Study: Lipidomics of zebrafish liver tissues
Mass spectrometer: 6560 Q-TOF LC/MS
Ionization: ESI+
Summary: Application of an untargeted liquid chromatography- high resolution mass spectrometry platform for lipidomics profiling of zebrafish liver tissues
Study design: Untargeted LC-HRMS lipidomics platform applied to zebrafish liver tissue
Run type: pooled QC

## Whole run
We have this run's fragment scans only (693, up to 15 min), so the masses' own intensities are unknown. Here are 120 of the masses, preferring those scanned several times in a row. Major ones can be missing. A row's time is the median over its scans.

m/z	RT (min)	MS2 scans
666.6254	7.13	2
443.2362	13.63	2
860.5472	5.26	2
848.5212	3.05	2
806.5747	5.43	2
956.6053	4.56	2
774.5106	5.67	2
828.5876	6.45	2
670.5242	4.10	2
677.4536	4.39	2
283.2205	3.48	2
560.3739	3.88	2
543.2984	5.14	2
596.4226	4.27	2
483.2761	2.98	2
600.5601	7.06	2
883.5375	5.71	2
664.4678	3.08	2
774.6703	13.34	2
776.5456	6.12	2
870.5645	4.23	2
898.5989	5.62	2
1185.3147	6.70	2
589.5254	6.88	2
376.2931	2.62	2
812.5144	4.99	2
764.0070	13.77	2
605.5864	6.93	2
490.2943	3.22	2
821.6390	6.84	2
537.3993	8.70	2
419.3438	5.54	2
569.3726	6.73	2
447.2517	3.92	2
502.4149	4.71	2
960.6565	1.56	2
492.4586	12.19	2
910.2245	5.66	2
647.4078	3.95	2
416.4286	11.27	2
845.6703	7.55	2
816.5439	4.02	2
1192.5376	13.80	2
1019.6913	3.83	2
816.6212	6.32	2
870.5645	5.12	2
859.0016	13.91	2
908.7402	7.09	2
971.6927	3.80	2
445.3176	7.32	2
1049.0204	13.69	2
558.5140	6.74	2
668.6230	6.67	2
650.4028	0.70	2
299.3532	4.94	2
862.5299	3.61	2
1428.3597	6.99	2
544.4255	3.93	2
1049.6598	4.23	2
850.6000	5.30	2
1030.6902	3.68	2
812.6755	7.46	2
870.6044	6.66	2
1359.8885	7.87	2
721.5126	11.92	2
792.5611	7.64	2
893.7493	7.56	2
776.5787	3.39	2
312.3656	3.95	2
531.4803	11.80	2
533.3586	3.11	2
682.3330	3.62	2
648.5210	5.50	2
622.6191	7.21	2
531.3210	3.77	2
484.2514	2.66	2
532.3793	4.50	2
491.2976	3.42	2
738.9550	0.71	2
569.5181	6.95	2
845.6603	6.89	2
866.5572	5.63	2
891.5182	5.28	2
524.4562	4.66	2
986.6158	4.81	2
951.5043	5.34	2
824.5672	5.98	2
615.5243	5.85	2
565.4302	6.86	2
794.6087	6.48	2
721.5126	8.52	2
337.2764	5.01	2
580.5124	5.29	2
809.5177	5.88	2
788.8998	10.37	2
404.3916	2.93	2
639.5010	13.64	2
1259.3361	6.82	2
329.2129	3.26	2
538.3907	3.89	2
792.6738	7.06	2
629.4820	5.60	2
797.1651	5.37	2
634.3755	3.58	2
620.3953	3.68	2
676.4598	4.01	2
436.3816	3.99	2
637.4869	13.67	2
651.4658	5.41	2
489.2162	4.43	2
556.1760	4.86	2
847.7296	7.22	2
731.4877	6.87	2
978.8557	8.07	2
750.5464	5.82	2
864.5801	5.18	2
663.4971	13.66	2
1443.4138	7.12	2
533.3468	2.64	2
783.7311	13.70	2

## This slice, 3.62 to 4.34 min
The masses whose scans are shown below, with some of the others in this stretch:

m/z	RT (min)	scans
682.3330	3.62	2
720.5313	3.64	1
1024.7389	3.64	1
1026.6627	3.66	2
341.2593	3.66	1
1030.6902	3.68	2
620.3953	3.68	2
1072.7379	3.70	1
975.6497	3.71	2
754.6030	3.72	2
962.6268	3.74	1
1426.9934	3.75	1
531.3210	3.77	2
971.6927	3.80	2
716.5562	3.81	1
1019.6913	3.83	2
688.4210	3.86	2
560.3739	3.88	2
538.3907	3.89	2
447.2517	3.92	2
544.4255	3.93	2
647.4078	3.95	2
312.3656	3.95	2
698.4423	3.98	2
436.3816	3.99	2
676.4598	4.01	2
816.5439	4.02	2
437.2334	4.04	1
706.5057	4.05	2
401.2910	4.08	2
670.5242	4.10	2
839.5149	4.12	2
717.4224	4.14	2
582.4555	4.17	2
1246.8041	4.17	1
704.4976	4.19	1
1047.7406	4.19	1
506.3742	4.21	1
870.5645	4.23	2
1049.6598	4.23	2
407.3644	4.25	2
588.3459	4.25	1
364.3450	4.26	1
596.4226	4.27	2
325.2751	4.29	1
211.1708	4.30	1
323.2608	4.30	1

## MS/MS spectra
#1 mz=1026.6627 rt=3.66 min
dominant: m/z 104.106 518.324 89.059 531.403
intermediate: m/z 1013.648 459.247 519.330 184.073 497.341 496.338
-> Low-mass fragments fit 104.106 C5H14NO+, 89.059 C4H9O2+. Commonly read as 104.106 (choline), 89.059 (polyethylene glycol unit), though other structures fit. No formula scored well. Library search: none.

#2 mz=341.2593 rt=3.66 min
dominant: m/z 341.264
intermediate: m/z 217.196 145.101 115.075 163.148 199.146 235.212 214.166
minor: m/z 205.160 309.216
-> Low-mass fragments fit 163.148 C12H19+, 145.101 C11H13+. No formula scored well. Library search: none.

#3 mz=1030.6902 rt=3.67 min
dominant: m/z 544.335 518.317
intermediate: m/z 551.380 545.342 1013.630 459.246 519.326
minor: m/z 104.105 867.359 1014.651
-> Best ion formula, uncertain: C48H103N3NaO14P2+. This ion alone may not settle the call. Some main peaks are unassigned, so the spectrum may be mixed.

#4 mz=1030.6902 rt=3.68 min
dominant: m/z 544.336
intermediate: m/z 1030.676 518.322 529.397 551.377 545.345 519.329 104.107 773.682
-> Best ion formula, uncertain: C48H103N3NaO14P2+. This ion alone may not settle the call. Some main peaks are unassigned, so the spectrum may be mixed.

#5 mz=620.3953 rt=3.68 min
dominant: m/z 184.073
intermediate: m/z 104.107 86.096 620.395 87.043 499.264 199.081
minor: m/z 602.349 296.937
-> The ion is C31H59NO9P+. Estimated probability 0.97.
Peaks:
  620.395: C31H59NO9P+ precursor
  184.073: C5H15NO4P+
  104.107: C5H14NO+
  86.096: C5H12N+

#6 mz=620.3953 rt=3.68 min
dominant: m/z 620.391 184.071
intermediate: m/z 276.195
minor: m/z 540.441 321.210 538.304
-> The ion is C31H59NO9P+. This scan alone may not settle the call.

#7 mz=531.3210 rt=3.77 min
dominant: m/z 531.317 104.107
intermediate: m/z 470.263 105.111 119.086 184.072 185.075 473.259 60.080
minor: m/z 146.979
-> Best ion formula, uncertain: C24H49N2NaO7P+. This ion alone may not settle the call. Estimated probability 0.60.
Peaks:
  531.317: C24H49N2NaO7P+ precursor
  470.263: C22H42NNaO6P+
  119.086: C9H11+
  104.107: C5H14NO+
  60.080: C3H10N+

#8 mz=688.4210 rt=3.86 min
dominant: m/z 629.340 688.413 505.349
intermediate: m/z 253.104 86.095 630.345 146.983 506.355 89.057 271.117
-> Tentatively the lipid PC 25:1;O2 (C33H64NO10P, [M+Na]+). Estimated probability 0.61.
Peaks:
  688.413: C33H64NNaO10P+ precursor
  629.340: C30H55NaO10P+
  271.117: C13H19O6+
  253.104: C11H18NaO5+

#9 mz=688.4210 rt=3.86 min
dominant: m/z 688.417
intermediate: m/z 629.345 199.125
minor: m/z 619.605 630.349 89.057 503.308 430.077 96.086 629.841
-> Likely the lipid PC 25:1;O2 (C33H64NO10P, [M+Na]+). Estimated probability 0.83.
Peaks:
  688.417: C33H64NNaO10P+ precursor
  629.345: C30H55NaO10P+

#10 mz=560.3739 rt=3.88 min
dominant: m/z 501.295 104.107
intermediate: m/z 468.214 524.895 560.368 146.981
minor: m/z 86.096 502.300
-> C27H56NNaO7P+; most likely C27H56NO7P as [M+Na]+. No structure assigned. Estimated probability 0.95. Likely class: Glycerophospholipids.
Peaks:
  560.368: C27H56NNaO7P+ precursor
  501.295: C24H47NaO7P+
  146.981: C2H5NaO4P+
  104.107: C5H14NO+
  86.096: C5H12N+

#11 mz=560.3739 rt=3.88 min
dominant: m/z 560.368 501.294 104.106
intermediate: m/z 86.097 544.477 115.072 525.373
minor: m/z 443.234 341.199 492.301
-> Tentatively the lipid LPC 19:0 (C27H56NO7P, [M+Na]+). Estimated probability 0.52.
Peaks:
  560.368: C27H56NNaO7P+ precursor
  501.294: C24H47NaO7P+
  104.106: C5H14NO+
  86.097: C5H12N+

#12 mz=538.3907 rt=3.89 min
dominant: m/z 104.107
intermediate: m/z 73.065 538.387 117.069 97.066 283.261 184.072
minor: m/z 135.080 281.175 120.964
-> Appears at about the same time as scan 11, and the two masses fit one molecule, C27H56NO7P, as [M+Na]+ there and [M+H]+ here. Tentatively the lipid LPC 19:0 (C27H56NO7P, [M+H]+). Estimated probability 0.57.
Peaks:
  538.387: C27H57NO7P+ precursor
  281.175: C16H25O4+
  135.080: C9H11O+
  117.069: C9H9+
  104.107: C5H14NO+
  97.066: C6H9O+
  73.065: C4H9O+

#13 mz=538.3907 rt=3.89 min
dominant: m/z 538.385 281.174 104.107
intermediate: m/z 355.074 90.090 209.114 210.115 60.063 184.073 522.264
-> Appears at about the same time as scan 11, and the two masses fit one molecule, C27H56NO7P, as [M+Na]+ there and [M+H]+ here. So this ion is probably C27H57NO7P+.
Peaks:
  538.385: C27H57NO7P+ precursor
  281.174: C16H25O4+
  184.073: C5H15NO4P+
  104.107: C5H14NO+
  90.090: C4H12NO+

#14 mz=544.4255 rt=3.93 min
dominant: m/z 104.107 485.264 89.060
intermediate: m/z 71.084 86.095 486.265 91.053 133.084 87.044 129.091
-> Low-mass fragments fit 104.107 C5H14NO+, 89.060 C4H9O2+, 87.044 C4H7O2+, 86.095 C5H12N+. Commonly read as 104.107 (choline), 89.060 (polyethylene glycol unit), though other structures fit. No formula scored well. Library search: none.

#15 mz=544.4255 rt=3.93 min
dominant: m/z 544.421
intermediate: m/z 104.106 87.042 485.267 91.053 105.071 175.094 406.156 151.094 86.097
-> Low-mass fragments fit 105.071 C8H9+, 86.097 C5H12N+. Commonly read as 86.097 (leucine or isoleucine immonium), though other structures fit. No formula scored well. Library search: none.

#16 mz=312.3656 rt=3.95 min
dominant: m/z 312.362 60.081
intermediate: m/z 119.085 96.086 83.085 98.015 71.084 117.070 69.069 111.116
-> Low-mass fragments fit 111.116 C8H15+, 83.085 C6H11+, 69.069 C5H9+, 60.081 C3H10N+. No formula scored well. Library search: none.

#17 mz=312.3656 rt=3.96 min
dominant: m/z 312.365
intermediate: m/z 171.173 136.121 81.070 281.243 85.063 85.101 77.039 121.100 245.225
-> Low-mass fragments fit 85.101 C6H13+, 81.070 C6H9+, 77.039 C6H5+. No formula scored well. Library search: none.

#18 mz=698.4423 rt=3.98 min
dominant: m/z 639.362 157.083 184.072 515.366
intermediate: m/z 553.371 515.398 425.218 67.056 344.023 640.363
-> Best ion formula, uncertain: C35H66NNaO9P+.
Peaks:
  639.362: C32H57NaO9P+
  515.366: C32H52O3P+
  157.083: C6H14NaO3+

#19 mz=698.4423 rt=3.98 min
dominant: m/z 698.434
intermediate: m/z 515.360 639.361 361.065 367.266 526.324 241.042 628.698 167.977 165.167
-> Best ion formula, uncertain: C35H66NNaO9P+.
Peaks:
  698.434: C35H66NNaO9P+ precursor
  639.361: C32H57NaO9P+
  526.324: C26H50NNaO6P+

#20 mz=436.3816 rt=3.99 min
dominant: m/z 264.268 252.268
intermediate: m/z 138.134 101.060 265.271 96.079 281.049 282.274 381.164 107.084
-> The ion is C27H50NO3+. Estimated probability 0.98.
Peaks:
  264.268: C18H34N+
  252.268: C17H34N+
  101.060: C5H9O2+

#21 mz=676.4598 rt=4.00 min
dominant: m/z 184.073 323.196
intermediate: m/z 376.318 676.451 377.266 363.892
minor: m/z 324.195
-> Best ion formula, uncertain: C35H67NO9P+. Estimated probability 0.75.
Peaks:
  676.451: C35H67NO9P+ precursor
  377.266: C23H37O4+
  323.196: C15H32O5P+
  184.073: C5H15NO4P+

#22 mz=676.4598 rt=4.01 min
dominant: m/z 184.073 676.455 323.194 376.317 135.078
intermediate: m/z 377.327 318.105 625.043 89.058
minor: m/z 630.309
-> Best ion formula, uncertain: C35H67NO9P+. Estimated probability 0.79. Likely class: Glycerophospholipids.
Peaks:
  676.455: C35H67NO9P+ precursor
  377.327: C21H45O5+
  184.073: C5H15NO4P+

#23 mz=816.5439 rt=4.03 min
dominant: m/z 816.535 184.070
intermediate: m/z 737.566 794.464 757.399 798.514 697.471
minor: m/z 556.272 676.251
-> Best ion formula, uncertain: C43H79NO11P+.

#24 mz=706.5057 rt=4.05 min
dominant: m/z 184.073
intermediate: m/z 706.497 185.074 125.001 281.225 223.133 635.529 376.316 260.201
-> Likely the lipid PC 29:1;O (C37H72NO9P, [M+H]+). This ion alone may not settle the call. Estimated probability 0.73.
Peaks:
  706.497: C37H73NO9P+ precursor
  260.201: C17H26NO+
  223.133: C13H19O3+
  184.073: C5H15NO4P+

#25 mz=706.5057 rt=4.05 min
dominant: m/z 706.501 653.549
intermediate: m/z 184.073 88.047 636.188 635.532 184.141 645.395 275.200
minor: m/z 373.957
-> Best ion formula, uncertain: C37H73NO9P+.

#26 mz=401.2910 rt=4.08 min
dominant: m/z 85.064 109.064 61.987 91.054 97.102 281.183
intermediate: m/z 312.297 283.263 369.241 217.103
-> C20H42NaO6+; most likely C20H42O6 as [M+Na]+. No structure assigned. This ion alone may not settle the call. Estimated probability 0.78.
Peaks:
  283.263: C18H35O2+
  109.064: C7H9O+
  97.102: C7H13+
  91.054: C7H7+
  85.064: C5H9O+

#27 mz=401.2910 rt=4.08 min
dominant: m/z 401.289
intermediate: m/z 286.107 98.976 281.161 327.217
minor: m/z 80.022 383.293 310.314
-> Best ion formula, uncertain: C20H42NaO6+. This ion alone may not settle the call.

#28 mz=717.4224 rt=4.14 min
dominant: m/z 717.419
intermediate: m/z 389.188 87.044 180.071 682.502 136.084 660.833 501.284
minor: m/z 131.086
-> Low-mass fragments fit 131.086 C10H11+, 87.044 C4H7O2+. No formula scored well. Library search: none.

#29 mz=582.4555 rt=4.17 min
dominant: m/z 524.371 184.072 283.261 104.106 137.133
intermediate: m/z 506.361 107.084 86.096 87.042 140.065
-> Low-mass fragments fit 137.133 C10H17+, 104.106 C5H14NO+, 86.096 C5H12N+. Commonly read as 104.106 (choline), though other structures fit. No formula scored well. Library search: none.

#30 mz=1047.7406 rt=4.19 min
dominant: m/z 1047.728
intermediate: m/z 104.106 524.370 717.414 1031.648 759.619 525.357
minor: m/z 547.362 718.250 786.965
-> Best ion formula, uncertain: C52H109N2O14P2+. This scan alone may not settle the call.

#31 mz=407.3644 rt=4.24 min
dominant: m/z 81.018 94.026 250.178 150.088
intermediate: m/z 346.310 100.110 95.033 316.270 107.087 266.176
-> [M+Na]+ of C23H48N2O2; a weak lead is N,N-dimethyl-3-(octadecanoylamino)propan-1-amine oxide, CCCCCCCCCCCCCCCCCC(=O)NCCC[N+](C)(C)[O-] or something close to it. Estimated probability 0.53. Likely class: Fatty Acyls. This ion alone may not settle the call.
Peaks:
  346.310: C21H41NNaO+
  250.178: C13H25NNaO2+
  94.026: C3H5NNaO+

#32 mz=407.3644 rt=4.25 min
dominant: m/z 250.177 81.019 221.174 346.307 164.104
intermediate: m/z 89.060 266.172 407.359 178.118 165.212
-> Best ion formula, uncertain: C23H48N2NaO2+. This ion alone may not settle the call. Estimated probability 0.69.
Peaks:
  407.359: C23H48N2NaO2+ precursor
  346.307: C21H41NNaO+
  250.177: C13H25NNaO2+
  164.104: C8H15NNaO+

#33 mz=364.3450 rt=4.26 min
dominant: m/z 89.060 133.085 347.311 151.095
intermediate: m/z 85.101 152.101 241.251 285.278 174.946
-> [M+NH4]+ of C20H42O4; a weak lead is 2-[2-(2-tetradecoxyethoxy)ethoxy]ethanol, CCCCCCCCCCCCCCOCCOCCOCCO or something close to it. Estimated probability 0.59. Likely class: Organooxygen compounds.
Peaks:
  285.278: C18H37O2+
  85.101: C6H13+

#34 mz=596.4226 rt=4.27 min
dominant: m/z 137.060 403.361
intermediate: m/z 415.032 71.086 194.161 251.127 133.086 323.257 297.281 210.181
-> C33H58NO8+; most likely C33H54O8 as [M+NH4]+. No structure assigned. This scan alone may not settle the call. Estimated probability 0.87.
Peaks:
  323.257: C20H35O3+
  251.127: C14H19O4+
  137.060: C8H9O2+
  71.086: C5H11+

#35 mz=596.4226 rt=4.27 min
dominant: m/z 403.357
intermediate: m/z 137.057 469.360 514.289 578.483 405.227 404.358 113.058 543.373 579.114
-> C33H58NO8+; most likely C33H54O8 as [M+NH4]+. No structure assigned. This scan alone may not settle the call. Estimated probability 0.89.
Peaks:
  403.357: C27H47O2+

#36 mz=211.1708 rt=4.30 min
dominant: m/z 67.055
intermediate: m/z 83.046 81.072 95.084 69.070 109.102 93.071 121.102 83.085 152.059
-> The ion is C13H23O2+. Estimated probability 1.00.
Peaks:
  121.102: C9H13+
  109.102: C8H13+
  95.084: C7H11+
  83.085: C6H11+
  69.070: C5H9+
  67.055: C5H7+

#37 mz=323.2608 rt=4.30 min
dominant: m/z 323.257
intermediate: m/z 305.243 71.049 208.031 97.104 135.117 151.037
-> Best ion formula, uncertain: C20H35O3+.

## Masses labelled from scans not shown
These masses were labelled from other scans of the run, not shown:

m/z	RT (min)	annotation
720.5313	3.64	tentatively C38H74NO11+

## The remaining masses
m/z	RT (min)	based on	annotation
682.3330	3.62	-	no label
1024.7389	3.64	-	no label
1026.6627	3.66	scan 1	no label
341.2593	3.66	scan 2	no label
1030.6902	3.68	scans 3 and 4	tentatively C48H103N3NaO14P2+ (the spectrum may be mixed)
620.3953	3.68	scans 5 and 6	C31H59NO9P+
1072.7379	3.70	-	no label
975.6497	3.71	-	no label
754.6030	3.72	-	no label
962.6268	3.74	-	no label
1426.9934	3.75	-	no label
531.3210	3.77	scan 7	tentatively C24H49N2NaO7P+
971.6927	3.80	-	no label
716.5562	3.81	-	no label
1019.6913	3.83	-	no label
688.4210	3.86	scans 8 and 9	likely PC 25:1;O2, C33H64NO10P [M+Na]+
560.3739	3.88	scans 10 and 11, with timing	probably [M+Na]+ of the molecule that gives 538.3907 (tentatively LPC 19:0)
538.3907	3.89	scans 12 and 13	tentatively LPC 19:0, C27H56NO7P [M+H]+
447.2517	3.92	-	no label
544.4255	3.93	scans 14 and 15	no label
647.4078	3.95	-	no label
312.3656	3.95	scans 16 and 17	no label
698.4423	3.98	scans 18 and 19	tentatively C35H66NNaO9P+
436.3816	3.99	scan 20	C27H50NO3+
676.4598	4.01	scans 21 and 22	tentatively C35H67NO9P+
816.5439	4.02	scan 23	tentatively C43H79NO11P+
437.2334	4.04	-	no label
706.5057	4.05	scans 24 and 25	likely PC 29:1;O, C37H72NO9P [M+H]+
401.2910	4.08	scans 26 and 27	probably C20H42O6 [M+Na]+
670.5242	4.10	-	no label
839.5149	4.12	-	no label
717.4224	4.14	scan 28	no label
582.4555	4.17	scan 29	no label
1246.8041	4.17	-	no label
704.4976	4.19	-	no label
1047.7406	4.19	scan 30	tentatively C52H109N2O14P2+
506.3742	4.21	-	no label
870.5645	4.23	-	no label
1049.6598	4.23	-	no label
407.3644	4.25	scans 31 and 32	tentatively N,N-dimethyl-3-(octadecanoylamino)propan-1-amine oxide or an isomer, C23H48N2O2 [M+Na]+, usually a lab contaminant
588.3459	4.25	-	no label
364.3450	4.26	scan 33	tentatively 2-[2-(2-tetradecoxyethoxy)ethoxy]ethanol or an isomer, C20H42O4 [M+NH4]+, usually a lab contaminant
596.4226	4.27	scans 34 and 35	probably C33H54O8 [M+NH4]+
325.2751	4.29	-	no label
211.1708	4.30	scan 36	C13H23O2+
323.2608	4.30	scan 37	tentatively C20H35O3+

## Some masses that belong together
- At 3.89 min, 2 masses probably come from one molecule, tentatively LPC 19:0 (C27H56NO7P): 538.3907 [M+H]+ and 560.3739 [M+Na]+.